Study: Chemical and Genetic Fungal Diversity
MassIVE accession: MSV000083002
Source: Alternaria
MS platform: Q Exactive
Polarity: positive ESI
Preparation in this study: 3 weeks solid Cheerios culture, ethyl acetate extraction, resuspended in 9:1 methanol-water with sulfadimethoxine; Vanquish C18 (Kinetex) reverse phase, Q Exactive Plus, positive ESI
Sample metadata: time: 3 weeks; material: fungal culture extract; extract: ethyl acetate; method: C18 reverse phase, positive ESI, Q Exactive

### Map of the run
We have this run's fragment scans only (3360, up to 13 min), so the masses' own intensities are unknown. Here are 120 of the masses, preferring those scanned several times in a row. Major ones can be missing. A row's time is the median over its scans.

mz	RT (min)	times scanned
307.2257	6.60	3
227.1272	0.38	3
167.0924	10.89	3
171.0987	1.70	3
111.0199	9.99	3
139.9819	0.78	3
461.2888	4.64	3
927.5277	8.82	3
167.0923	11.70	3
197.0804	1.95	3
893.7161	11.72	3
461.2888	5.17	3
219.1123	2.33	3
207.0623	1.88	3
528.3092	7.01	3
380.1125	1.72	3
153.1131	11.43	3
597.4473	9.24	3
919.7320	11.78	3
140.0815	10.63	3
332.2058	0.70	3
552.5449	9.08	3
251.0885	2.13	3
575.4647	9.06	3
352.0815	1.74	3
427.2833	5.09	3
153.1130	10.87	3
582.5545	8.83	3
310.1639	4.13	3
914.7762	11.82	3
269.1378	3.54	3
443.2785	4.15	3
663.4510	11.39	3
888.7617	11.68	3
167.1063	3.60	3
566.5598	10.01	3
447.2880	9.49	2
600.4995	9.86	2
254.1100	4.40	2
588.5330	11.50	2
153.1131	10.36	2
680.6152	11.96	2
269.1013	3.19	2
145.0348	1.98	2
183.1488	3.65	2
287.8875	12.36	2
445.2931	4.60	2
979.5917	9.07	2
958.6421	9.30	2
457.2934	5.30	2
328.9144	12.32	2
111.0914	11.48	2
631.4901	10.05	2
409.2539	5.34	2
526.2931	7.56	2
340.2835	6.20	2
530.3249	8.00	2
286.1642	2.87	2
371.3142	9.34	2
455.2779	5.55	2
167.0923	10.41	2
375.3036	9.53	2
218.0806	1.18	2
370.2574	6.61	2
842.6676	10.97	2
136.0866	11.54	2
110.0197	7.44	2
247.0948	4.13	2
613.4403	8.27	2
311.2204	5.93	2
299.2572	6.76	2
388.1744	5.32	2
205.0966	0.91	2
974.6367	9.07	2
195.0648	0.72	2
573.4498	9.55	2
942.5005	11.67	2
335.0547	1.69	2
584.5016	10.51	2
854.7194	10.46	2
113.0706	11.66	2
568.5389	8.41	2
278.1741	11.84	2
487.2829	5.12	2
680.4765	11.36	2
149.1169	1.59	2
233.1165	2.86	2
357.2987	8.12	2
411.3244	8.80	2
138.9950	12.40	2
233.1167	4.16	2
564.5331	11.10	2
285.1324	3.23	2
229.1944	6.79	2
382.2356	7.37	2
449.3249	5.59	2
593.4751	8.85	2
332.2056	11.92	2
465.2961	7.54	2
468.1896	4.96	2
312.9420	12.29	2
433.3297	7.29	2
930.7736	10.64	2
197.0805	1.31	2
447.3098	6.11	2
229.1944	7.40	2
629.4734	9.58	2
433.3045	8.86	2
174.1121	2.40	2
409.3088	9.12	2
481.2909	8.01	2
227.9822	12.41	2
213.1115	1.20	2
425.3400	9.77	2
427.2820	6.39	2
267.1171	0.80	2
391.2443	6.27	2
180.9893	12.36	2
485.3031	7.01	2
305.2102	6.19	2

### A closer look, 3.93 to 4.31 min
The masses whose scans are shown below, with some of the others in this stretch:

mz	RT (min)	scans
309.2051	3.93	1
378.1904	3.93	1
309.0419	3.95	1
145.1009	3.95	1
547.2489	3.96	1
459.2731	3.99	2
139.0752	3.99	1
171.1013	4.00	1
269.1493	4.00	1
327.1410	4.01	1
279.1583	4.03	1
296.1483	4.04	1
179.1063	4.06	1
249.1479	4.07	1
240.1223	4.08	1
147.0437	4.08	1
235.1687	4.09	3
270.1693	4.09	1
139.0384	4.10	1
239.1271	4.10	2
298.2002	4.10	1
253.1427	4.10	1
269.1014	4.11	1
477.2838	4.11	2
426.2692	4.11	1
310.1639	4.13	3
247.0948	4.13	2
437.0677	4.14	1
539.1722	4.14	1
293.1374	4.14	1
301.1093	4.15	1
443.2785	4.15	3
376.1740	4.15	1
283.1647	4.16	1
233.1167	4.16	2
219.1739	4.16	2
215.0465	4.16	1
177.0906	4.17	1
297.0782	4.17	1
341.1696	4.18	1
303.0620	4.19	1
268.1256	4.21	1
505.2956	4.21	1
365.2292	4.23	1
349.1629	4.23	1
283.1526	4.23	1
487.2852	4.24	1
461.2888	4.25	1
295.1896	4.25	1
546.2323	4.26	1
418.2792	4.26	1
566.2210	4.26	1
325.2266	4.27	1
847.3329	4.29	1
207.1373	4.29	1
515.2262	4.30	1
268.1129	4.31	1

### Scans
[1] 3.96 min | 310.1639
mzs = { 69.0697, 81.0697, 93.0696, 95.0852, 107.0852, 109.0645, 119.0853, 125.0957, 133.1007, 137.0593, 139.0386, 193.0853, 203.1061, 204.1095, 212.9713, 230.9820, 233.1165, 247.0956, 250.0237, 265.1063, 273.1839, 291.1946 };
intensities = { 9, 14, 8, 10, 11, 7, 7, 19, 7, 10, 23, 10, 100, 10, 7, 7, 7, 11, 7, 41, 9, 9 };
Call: Ion C16H24NO5+, likely [M+NH4]+ of C16H20O5; structure open.
Annotated peaks: m/z 69.0697 C5H9+ | m/z 81.0697 C6H9+ | m/z 93.0696 C7H9+ | m/z 95.0852 C7H11+ | m/z 107.0852 C8H11+ | m/z 109.0645 C7H9O+ | m/z 119.0853 C9H11+ | m/z 125.0957 C8H13O+ | m/z 133.1007 C10H13+ | m/z 137.0593 C8H9O2+ | m/z 139.0386 C7H7O3+ | m/z 193.0853 C11H13O3+ | m/z 203.1061 C13H15O2+ | m/z 233.1165 C14H17O3+ (C2H7NO2 lost) | m/z 247.0956 C14H15O4+ | m/z 265.1063 C14H17O5+ (C2H7N lost)

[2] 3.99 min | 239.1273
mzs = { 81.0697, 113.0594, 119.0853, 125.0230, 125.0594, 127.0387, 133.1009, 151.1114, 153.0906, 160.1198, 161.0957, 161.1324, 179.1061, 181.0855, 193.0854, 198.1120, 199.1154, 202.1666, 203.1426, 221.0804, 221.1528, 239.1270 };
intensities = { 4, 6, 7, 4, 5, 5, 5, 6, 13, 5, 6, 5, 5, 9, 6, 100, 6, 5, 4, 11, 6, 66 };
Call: Ion C13H19O4+, likely [M+H]+ of C13H18O4; structure open. Much of the strong signal is not assigned to this ion.

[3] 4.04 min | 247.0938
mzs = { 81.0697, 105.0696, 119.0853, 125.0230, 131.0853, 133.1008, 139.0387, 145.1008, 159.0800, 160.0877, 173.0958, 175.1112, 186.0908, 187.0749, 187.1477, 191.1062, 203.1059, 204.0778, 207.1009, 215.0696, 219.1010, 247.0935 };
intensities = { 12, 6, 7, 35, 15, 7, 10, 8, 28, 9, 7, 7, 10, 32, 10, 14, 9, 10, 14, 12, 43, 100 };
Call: Best ion formula, uncertain: C12H16NaO4+. Another ion of the same compound would help confirm this.
Annotated peaks: m/z 81.0697 C6H9+ | m/z 105.0696 C8H9+ | m/z 119.0853 C9H11+ | m/z 125.0230 C6H5O3+ | m/z 131.0853 C10H11+ | m/z 133.1008 C10H13+ | m/z 139.0387 C7H7O3+ | m/z 145.1008 C11H13+ | m/z 159.0800 C11H11O+ | m/z 160.0877 C11H12O+• | m/z 173.0958 C12H13O+ | m/z 187.0749 C12H11O2+ | m/z 207.1009 C12H15O3+ (HNaO lost) | m/z 247.0935 C12H16NaO4+ precursor

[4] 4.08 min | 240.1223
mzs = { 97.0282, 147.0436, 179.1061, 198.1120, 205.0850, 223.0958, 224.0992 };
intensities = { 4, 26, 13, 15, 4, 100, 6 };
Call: The ion is C12H18NO4+.
Annotated peaks: m/z 147.0436 C9H7O2+ | m/z 179.1061 C11H15O2+ (CH3NO2 lost) | m/z 198.1120 C10H16NO3+ (C2H2O lost) | m/z 223.0958 C12H15O4+ (NH3 lost)

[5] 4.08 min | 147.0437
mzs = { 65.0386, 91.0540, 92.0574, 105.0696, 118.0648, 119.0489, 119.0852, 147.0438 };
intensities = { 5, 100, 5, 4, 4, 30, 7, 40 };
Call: The ion is C9H7O2+.
Annotated peaks: m/z 65.0386 C5H5+ (C4H2O2 lost) | m/z 91.0540 C7H7+ (C2O2 lost) | m/z 119.0489 C8H7O+ (CO lost) | m/z 147.0438 C9H7O2+ precursor

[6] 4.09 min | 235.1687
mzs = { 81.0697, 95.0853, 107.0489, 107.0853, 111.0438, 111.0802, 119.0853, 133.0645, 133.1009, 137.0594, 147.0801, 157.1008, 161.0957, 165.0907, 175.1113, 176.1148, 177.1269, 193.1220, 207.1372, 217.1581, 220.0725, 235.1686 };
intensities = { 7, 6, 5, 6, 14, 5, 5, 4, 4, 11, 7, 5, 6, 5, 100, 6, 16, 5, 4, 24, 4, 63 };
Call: The ion is C15H23O2+.
Annotated peaks: m/z 81.0697 C6H9+ | m/z 95.0853 C7H11+ | m/z 107.0489 C7H7O+ | m/z 107.0853 C8H11+ | m/z 111.0438 C6H7O2+ | m/z 111.0802 C7H11O+ | m/z 119.0853 C9H11+ | m/z 133.0645 C9H9O+ | m/z 133.1009 C10H13+ | m/z 137.0594 C8H9O2+ (C7H14 lost) | m/z 147.0801 C10H11O+ (C5H12O lost) | m/z 157.1008 C12H13+ | m/z 161.0957 C11H13O+ (C4H10O lost) | m/z 165.0907 C10H13O2+ (C5H10 lost) | m/z 175.1113 C12H15O+ (C3H8O lost) | m/z 177.1269 C12H17O+ (C3H6O lost) | m/z 193.1220 C12H17O2+ (C3H6 lost) | m/z 207.1372 C13H19O2+ (C2H4 lost) | m/z 217.1581 C15H21O+ (H2O lost) | m/z 235.1686 C15H23O2+ precursor

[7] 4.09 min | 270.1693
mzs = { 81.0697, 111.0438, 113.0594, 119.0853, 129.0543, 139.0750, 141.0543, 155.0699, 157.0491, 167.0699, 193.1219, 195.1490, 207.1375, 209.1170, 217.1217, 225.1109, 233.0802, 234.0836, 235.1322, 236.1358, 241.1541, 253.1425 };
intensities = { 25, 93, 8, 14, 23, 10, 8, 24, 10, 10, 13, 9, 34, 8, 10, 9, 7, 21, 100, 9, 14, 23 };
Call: The ion is C14H24NO4+.
Annotated peaks: m/z 81.0697 C6H9+ | m/z 111.0438 C6H7O2+ | m/z 113.0594 C6H9O2+ | m/z 119.0853 C9H11+ | m/z 129.0543 C6H9O3+ | m/z 139.0750 C8H11O2+ | m/z 141.0543 C7H9O3+ | m/z 155.0699 C8H11O3+ | m/z 157.0491 C7H9O4+ | m/z 167.0699 C9H11O3+ | m/z 193.1219 C12H17O2+ (C2H7NO2 lost) | m/z 207.1375 C13H19O2+ (CH5NO2 lost) | m/z 209.1170 C12H17O3+ (C2H7NO lost) | m/z 217.1217 C14H17O2+ (2 H2O + NH3 lost) | m/z 225.1109 C12H17O4+ (C2H7N lost) | m/z 235.1322 C14H19O3+ (H2O + NH3 lost) | m/z 253.1425 C14H21O4+ (NH3 lost)

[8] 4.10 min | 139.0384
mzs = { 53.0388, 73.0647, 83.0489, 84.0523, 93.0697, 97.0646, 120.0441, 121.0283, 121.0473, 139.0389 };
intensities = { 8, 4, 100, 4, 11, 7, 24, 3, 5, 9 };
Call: The ion is C7H7O3+.
Annotated peaks: m/z 53.0388 C4H5+ (C3H2O3 lost) | m/z 83.0489 C5H7O+ (C2O2 lost) | m/z 139.0389 C7H7O3+ precursor

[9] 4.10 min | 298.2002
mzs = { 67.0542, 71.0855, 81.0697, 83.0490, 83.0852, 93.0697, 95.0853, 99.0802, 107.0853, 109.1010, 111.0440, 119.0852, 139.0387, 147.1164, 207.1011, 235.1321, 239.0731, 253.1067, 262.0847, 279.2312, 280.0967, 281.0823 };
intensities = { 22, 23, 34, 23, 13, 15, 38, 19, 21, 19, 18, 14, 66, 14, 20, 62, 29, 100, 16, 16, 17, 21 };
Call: Best ion formula, uncertain: C16H28NO4+.
Annotated peaks: m/z 67.0542 C5H7+ | m/z 71.0855 C5H11+ | m/z 81.0697 C6H9+ | m/z 83.0490 C5H7O+ | m/z 83.0852 C6H11+ | m/z 93.0697 C7H9+ | m/z 95.0853 C7H11+ | m/z 99.0802 C6H11O+ | m/z 107.0853 C8H11+ | m/z 109.1010 C8H13+ | m/z 111.0440 C6H7O2+ | m/z 119.0852 C9H11+ | m/z 139.0387 C7H7O3+ | m/z 147.1164 C11H15+ | m/z 235.1321 C14H19O3+

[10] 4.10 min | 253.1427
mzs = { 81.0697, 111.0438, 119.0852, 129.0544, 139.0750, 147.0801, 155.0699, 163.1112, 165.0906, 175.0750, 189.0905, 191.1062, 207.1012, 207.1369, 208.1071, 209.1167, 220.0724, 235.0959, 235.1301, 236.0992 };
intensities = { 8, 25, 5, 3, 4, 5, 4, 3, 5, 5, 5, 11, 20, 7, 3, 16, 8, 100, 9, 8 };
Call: Ion C14H21O4+, likely [M+H]+ of C14H20O4; structure open.

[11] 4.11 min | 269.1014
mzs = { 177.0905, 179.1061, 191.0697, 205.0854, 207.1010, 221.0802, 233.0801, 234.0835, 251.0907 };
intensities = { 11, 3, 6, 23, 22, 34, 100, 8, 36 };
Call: Ion C13H17O6+, likely [M+H]+ of C13H16O6; structure open.
Annotated peaks: m/z 177.0905 C11H13O2+ (C2H4O4 lost) | m/z 191.0697 C11H11O3+ (C2H6O3 lost) | m/z 205.0854 C12H13O3+ (CH2O2 + H2O lost) | m/z 207.1010 C12H15O3+ (CH2O3 lost) | m/z 221.0802 C12H13O4+ (CH4O2 lost) | m/z 233.0801 C13H13O4+ (2 H2O lost) | m/z 251.0907 C13H15O5+ (H2O lost)

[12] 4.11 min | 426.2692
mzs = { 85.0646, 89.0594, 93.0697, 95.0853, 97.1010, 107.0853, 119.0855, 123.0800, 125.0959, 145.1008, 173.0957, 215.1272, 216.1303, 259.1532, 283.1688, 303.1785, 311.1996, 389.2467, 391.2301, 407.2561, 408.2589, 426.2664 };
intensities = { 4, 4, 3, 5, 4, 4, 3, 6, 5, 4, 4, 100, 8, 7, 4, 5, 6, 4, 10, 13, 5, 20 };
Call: Best ion formula, uncertain: C19H40NO9+.
Annotated peaks: m/z 95.0853 C7H11+ | m/z 107.0853 C8H11+ | m/z 123.0800 C8H11O+ | m/z 125.0959 C8H13O+ | m/z 173.0957 C12H13O+ | m/z 215.1272 C11H19O4+ | m/z 426.2664 C19H40NO9+ precursor

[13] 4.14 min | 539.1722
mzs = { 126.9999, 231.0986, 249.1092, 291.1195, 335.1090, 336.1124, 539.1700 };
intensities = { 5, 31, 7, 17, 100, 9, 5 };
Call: Ion C23H32NaO13+, likely [M+Na]+ of C23H32O13; structure open.
Annotated peaks: m/z 126.9999 C3H4NaO4+ | m/z 231.0986 C12H16NaO3+ | m/z 249.1092 C12H18NaO4+ | m/z 291.1195 C14H20NaO5+ | m/z 335.1090 C15H20NaO7+ | m/z 539.1700 C23H32NaO13+ precursor

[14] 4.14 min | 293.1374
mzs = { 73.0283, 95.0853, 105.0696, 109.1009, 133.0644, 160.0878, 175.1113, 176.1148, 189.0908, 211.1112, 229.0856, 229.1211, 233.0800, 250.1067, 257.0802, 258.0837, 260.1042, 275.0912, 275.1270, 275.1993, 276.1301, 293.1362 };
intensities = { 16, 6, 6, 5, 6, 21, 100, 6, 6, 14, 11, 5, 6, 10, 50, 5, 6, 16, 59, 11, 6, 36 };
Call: The ion is C16H21O5+.
Annotated peaks: m/z 73.0283 C3H5O2+ | m/z 95.0853 C7H11+ | m/z 105.0696 C8H9+ | m/z 109.1009 C8H13+ | m/z 133.0644 C9H9O+ | m/z 160.0878 C11H12O+• | m/z 175.1113 C12H15O+ | m/z 189.0908 C12H13O2+ | m/z 211.1112 C15H15O+ | m/z 229.0856 C14H13O3+ | m/z 229.1211 C15H17O2+ (CH2O2 + H2O lost) | m/z 233.0800 C13H13O4+ (C3H8O lost) | m/z 275.1270 C16H19O4+ (H2O lost) | m/z 293.1362 C16H21O5+ precursor

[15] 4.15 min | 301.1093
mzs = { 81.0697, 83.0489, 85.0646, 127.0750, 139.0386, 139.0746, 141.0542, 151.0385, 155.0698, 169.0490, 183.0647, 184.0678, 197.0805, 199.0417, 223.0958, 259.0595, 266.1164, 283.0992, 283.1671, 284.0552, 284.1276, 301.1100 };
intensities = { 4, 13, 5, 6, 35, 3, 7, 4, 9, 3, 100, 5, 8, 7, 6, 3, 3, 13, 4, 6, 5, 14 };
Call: Precursor loses H2O to 283.0992. By mass alone: 155.0698 C8H11O3+, 141.0542 C7H9O3+, 139.0386 C7H7O3+, 127.0750 C7H11O2+, 83.0489 C5H7O+. Tentative formulas, best first: C14H21O5S+ 0.31.

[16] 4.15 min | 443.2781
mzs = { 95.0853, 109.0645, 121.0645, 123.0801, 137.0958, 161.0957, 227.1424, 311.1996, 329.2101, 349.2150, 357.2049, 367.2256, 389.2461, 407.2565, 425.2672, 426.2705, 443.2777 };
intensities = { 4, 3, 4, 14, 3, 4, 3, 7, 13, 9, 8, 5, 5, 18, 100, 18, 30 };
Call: The ion is C27H39O5+.
Annotated peaks: m/z 95.0853 C7H11+ | m/z 123.0801 C8H11O+ | m/z 311.1996 C21H27O2+ | m/z 329.2101 C21H29O3+ | m/z 349.2150 C24H29O2+ | m/z 357.2049 C22H29O4+ (C5H10O lost) | m/z 367.2256 C24H31O3+ (C3H8O2 lost) | m/z 389.2461 C27H33O2+ (3 H2O lost) | m/z 407.2565 C27H35O3+ (2 H2O lost) | m/z 425.2672 C27H37O4+ (H2O lost) | m/z 443.2777 C27H39O5+ precursor

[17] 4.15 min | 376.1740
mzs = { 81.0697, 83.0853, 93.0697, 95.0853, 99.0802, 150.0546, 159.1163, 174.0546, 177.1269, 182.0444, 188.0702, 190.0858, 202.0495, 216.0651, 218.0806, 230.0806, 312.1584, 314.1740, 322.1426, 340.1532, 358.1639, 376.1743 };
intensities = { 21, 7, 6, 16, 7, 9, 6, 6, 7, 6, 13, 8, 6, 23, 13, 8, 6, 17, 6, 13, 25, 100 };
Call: Ion C20H26NO6+, likely [M+H]+ of C20H25NO6; structure open.
Annotated peaks: m/z 81.0697 C6H9+ | m/z 83.0853 C6H11+ | m/z 93.0697 C7H9+ | m/z 95.0853 C7H11+ | m/z 99.0802 C6H11O+ | m/z 150.0546 C8H8NO2+ | m/z 159.1163 C12H15+ | m/z 174.0546 C10H8NO2+ | m/z 177.1269 C12H17O+ | m/z 182.0444 C8H8NO4+ | m/z 188.0702 C11H10NO2+ | m/z 190.0858 C11H12NO2+ | m/z 202.0495 C11H8NO3+ | m/z 216.0651 C12H10NO3+ | m/z 218.0806 C12H12NO3+ | m/z 230.0806 C13H12NO3+ | m/z 312.1584 C19H22NO3+ (CH2O2 + H2O lost) | m/z 314.1740 C19H24NO3+ (CH2O3 lost) | m/z 322.1426 C20H20NO3+ (3 H2O lost) | m/z 340.1532 C20H22NO4+ (2 H2O lost) | m/z 358.1639 C20H24NO5+ (H2O lost) | m/z 376.1743 C20H26NO6+ precursor

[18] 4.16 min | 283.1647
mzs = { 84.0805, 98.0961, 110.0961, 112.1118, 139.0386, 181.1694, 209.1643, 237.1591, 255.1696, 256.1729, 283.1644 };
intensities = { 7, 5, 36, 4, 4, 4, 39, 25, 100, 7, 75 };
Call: The ion is C14H23N2O4+. Likely class: Carboxylic acids and derivatives.
Annotated peaks: m/z 84.0805 C5H10N+ | m/z 98.0961 C6H12N+ | m/z 110.0961 C7H12N+ | m/z 112.1118 C7H14N+ | m/z 139.0386 C7H7O3+ | m/z 209.1643 C12H21N2O+ (C2H2O3 lost) | m/z 237.1591 C13H21N2O2+ (CH2O2 lost) | m/z 255.1696 C13H23N2O3+ (CO lost) | m/z 283.1644 C14H23N2O4+ precursor

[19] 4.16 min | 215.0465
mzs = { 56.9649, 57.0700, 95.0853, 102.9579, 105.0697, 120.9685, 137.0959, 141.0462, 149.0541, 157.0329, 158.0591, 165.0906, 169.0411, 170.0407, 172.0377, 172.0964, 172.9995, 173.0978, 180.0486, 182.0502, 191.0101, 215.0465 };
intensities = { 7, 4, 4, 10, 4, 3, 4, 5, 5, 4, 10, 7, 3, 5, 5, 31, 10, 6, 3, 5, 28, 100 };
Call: Precursor loses C3H6 to 172.9995, CH2O2 to 169.0411, C2H2O3 to 141.0462. By mass alone: 105.0697 C8H9+, 95.0853 C7H11+, 57.0700 C4H9+.

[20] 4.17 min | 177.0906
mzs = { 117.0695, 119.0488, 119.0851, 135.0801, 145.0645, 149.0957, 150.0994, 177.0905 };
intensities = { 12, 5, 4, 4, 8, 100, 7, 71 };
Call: The ion is C11H13O2+.
Annotated peaks: m/z 117.0695 C9H9+ (C2H4O2 lost) | m/z 119.0488 C8H7O+ (C3H6O lost) | m/z 135.0801 C9H11O+ (C2H2O lost) | m/z 145.0645 C10H9O+ (CH4O lost) | m/z 149.0957 C10H13O+ (CO lost) | m/z 177.0905 C11H13O2+ precursor

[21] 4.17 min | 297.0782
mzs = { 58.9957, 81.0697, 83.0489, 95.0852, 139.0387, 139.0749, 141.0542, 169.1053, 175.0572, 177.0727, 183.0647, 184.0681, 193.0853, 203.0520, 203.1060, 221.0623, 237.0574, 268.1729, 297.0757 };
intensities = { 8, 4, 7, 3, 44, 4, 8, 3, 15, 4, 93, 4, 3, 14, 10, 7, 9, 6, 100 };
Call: Tentative formulas, best first: C14H17O5S+ 0.87. If right, neutral C14H16O5S, [M+H]+. If C14H17O5S+: peaks explained: 237.0574 C12H13O3S+, 221.0623 C12H13O2S+, 203.1060 C13H15O2+, 203.0520 C12H11OS+, 183.0647 C9H11O4+, 175.0572 C11H11S+, 141.0542 C7H9O3+, 139.0749 C8H11O2+, 139.0387 C7H7O3+, 83.0489 C5H7O+, 81.0697 C6H9+, 58.9957 C2H3S+.

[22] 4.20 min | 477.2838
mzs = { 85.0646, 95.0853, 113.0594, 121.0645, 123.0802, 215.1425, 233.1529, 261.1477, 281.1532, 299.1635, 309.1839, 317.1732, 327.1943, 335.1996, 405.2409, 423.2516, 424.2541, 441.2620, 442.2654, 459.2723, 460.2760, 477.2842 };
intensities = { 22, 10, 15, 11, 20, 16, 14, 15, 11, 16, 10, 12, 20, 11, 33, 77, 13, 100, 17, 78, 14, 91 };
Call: The ion is C27H41O7+.
Annotated peaks: m/z 85.0646 C5H9O+ | m/z 95.0853 C7H11+ | m/z 113.0594 C6H9O2+ | m/z 121.0645 C8H9O+ | m/z 123.0802 C8H11O+ | m/z 215.1425 C15H19O+ | m/z 233.1529 C15H21O2+ | m/z 261.1477 C16H21O3+ | m/z 299.1635 C19H23O3+ | m/z 317.1732 C19H25O4+ | m/z 327.1943 C21H27O3+ | m/z 405.2409 C27H33O3+ | m/z 423.2516 C27H35O4+ (3 H2O lost) | m/z 441.2620 C27H37O5+ (2 H2O lost) | m/z 459.2723 C27H39O6+ (H2O lost) | m/z 477.2842 C27H41O7+ precursor

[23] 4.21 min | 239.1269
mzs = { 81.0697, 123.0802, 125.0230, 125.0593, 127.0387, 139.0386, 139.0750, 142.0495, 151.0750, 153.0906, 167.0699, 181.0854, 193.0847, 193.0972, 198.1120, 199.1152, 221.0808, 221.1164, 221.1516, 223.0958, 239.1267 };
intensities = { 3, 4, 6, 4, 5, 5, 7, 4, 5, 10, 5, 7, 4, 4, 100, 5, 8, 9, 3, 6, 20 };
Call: Ion C13H19O4+, likely [M+H]+ of C13H18O4; structure open. Much of the strong signal is not assigned to this ion.

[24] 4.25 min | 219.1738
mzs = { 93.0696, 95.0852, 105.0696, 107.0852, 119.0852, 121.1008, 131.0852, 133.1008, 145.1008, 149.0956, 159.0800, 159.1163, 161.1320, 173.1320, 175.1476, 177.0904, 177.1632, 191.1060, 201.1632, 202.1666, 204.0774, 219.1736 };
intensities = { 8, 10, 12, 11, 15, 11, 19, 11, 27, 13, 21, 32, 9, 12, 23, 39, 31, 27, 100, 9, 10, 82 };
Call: The ion is C15H23O+.
Annotated peaks: m/z 93.0696 C7H9+ | m/z 95.0852 C7H11+ | m/z 105.0696 C8H9+ | m/z 107.0852 C8H11+ | m/z 119.0852 C9H11+ | m/z 131.0852 C10H11+ (C5H12O lost) | m/z 133.1008 C10H13+ (C5H10O lost) | m/z 145.1008 C11H13+ (C4H10O lost) | m/z 149.0956 C10H13O+ (C5H10 lost) | m/z 159.1163 C12H15+ (C3H8O lost) | m/z 161.1320 C12H17+ (C3H6O lost) | m/z 173.1320 C13H17+ (C2H6O lost) | m/z 175.1476 C13H19+ (C2H4O lost) | m/z 177.1632 C13H21+ (C2H2O lost) | m/z 201.1632 C15H21+ (H2O lost) | m/z 219.1736 C15H23O+ precursor

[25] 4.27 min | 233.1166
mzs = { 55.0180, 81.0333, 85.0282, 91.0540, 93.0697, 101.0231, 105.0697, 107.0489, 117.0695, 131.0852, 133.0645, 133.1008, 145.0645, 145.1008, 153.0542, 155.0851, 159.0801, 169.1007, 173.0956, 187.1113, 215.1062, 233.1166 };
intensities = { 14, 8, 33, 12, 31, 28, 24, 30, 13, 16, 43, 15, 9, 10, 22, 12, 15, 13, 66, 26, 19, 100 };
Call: The ion is C14H17O3+.
Annotated peaks: m/z 55.0180 C3H3O+ | m/z 81.0333 C5H5O+ | m/z 85.0282 C4H5O2+ | m/z 91.0540 C7H7+ | m/z 93.0697 C7H9+ | m/z 101.0231 C4H5O3+ | m/z 105.0697 C8H9+ | m/z 107.0489 C7H7O+ | m/z 117.0695 C9H9+ | m/z 131.0852 C10H11+ | m/z 133.0645 C9H9O+ | m/z 133.1008 C10H13+ | m/z 145.0645 C10H9O+ (C4H8O2 lost) | m/z 145.1008 C11H13+ (C3H4O3 lost) | m/z 153.0542 C8H9O3+ (C6H8 lost) | m/z 155.0851 C12H11+ (C2H6O3 lost) | m/z 159.0801 C11H11O+ (C3H6O2 lost) | m/z 169.1007 C13H13+ (CH2O2 + H2O lost) | m/z 173.0956 C12H13O+ (C2H4O2 lost) | m/z 187.1113 C13H15O+ (CH2O2 lost) | m/z 215.1062 C14H15O2+ (H2O lost) | m/z 233.1166 C14H17O3+ precursor

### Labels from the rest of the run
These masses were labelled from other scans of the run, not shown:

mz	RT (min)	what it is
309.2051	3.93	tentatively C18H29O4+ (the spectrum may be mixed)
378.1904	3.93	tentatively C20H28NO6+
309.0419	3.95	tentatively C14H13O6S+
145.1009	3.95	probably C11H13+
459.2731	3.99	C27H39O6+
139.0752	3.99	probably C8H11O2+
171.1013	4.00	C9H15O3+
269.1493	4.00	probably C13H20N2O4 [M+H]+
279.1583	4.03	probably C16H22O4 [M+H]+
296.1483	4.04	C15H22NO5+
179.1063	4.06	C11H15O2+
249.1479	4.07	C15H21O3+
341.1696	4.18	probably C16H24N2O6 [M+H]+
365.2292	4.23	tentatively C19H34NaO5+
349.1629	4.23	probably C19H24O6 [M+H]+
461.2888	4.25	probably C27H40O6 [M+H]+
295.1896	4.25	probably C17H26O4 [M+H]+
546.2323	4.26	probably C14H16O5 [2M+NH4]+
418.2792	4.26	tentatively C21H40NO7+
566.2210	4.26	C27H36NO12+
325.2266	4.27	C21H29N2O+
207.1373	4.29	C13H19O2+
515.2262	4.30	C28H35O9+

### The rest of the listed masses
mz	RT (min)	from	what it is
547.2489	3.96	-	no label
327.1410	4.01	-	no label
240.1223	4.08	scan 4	C12H18NO4+
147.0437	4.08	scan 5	C9H7O2+
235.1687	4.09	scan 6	C15H23O2+
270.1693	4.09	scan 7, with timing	probably [M+NH4]+ of the molecule that gives 253.1427 (C14H20O4)
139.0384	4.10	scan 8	C7H7O3+
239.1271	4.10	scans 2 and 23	probably C13H18O4 [M+H]+ (the spectrum may be mixed)
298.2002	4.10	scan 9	tentatively C16H28NO4+
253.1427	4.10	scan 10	probably C14H20O4 [M+H]+
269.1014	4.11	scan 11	probably C13H16O6 [M+H]+
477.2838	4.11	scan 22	C27H41O7+
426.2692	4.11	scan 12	tentatively C19H40NO9+
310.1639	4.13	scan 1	probably C16H20O5 [M+NH4]+
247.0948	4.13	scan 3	tentatively C12H16NaO4+
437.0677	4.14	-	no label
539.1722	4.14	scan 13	probably C23H32O13 [M+Na]+
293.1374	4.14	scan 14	C16H21O5+
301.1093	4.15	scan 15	no label
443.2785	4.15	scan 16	C27H39O5+
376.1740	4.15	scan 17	probably C20H25NO6 [M+H]+
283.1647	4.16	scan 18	C14H23N2O4+
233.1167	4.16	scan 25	C14H17O3+
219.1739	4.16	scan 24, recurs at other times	C15H23O+ (perhaps background, or a peak's tail)
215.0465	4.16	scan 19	no label
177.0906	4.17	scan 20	C11H13O2+
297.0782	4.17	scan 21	no label
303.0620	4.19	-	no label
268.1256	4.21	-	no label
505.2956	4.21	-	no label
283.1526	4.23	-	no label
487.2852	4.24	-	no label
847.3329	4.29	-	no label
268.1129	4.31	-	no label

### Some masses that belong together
- At 4.10 min, 2 masses probably come from one molecule, C14H20O4: 253.1427 [M+H]+ and 270.1693 [M+NH4]+.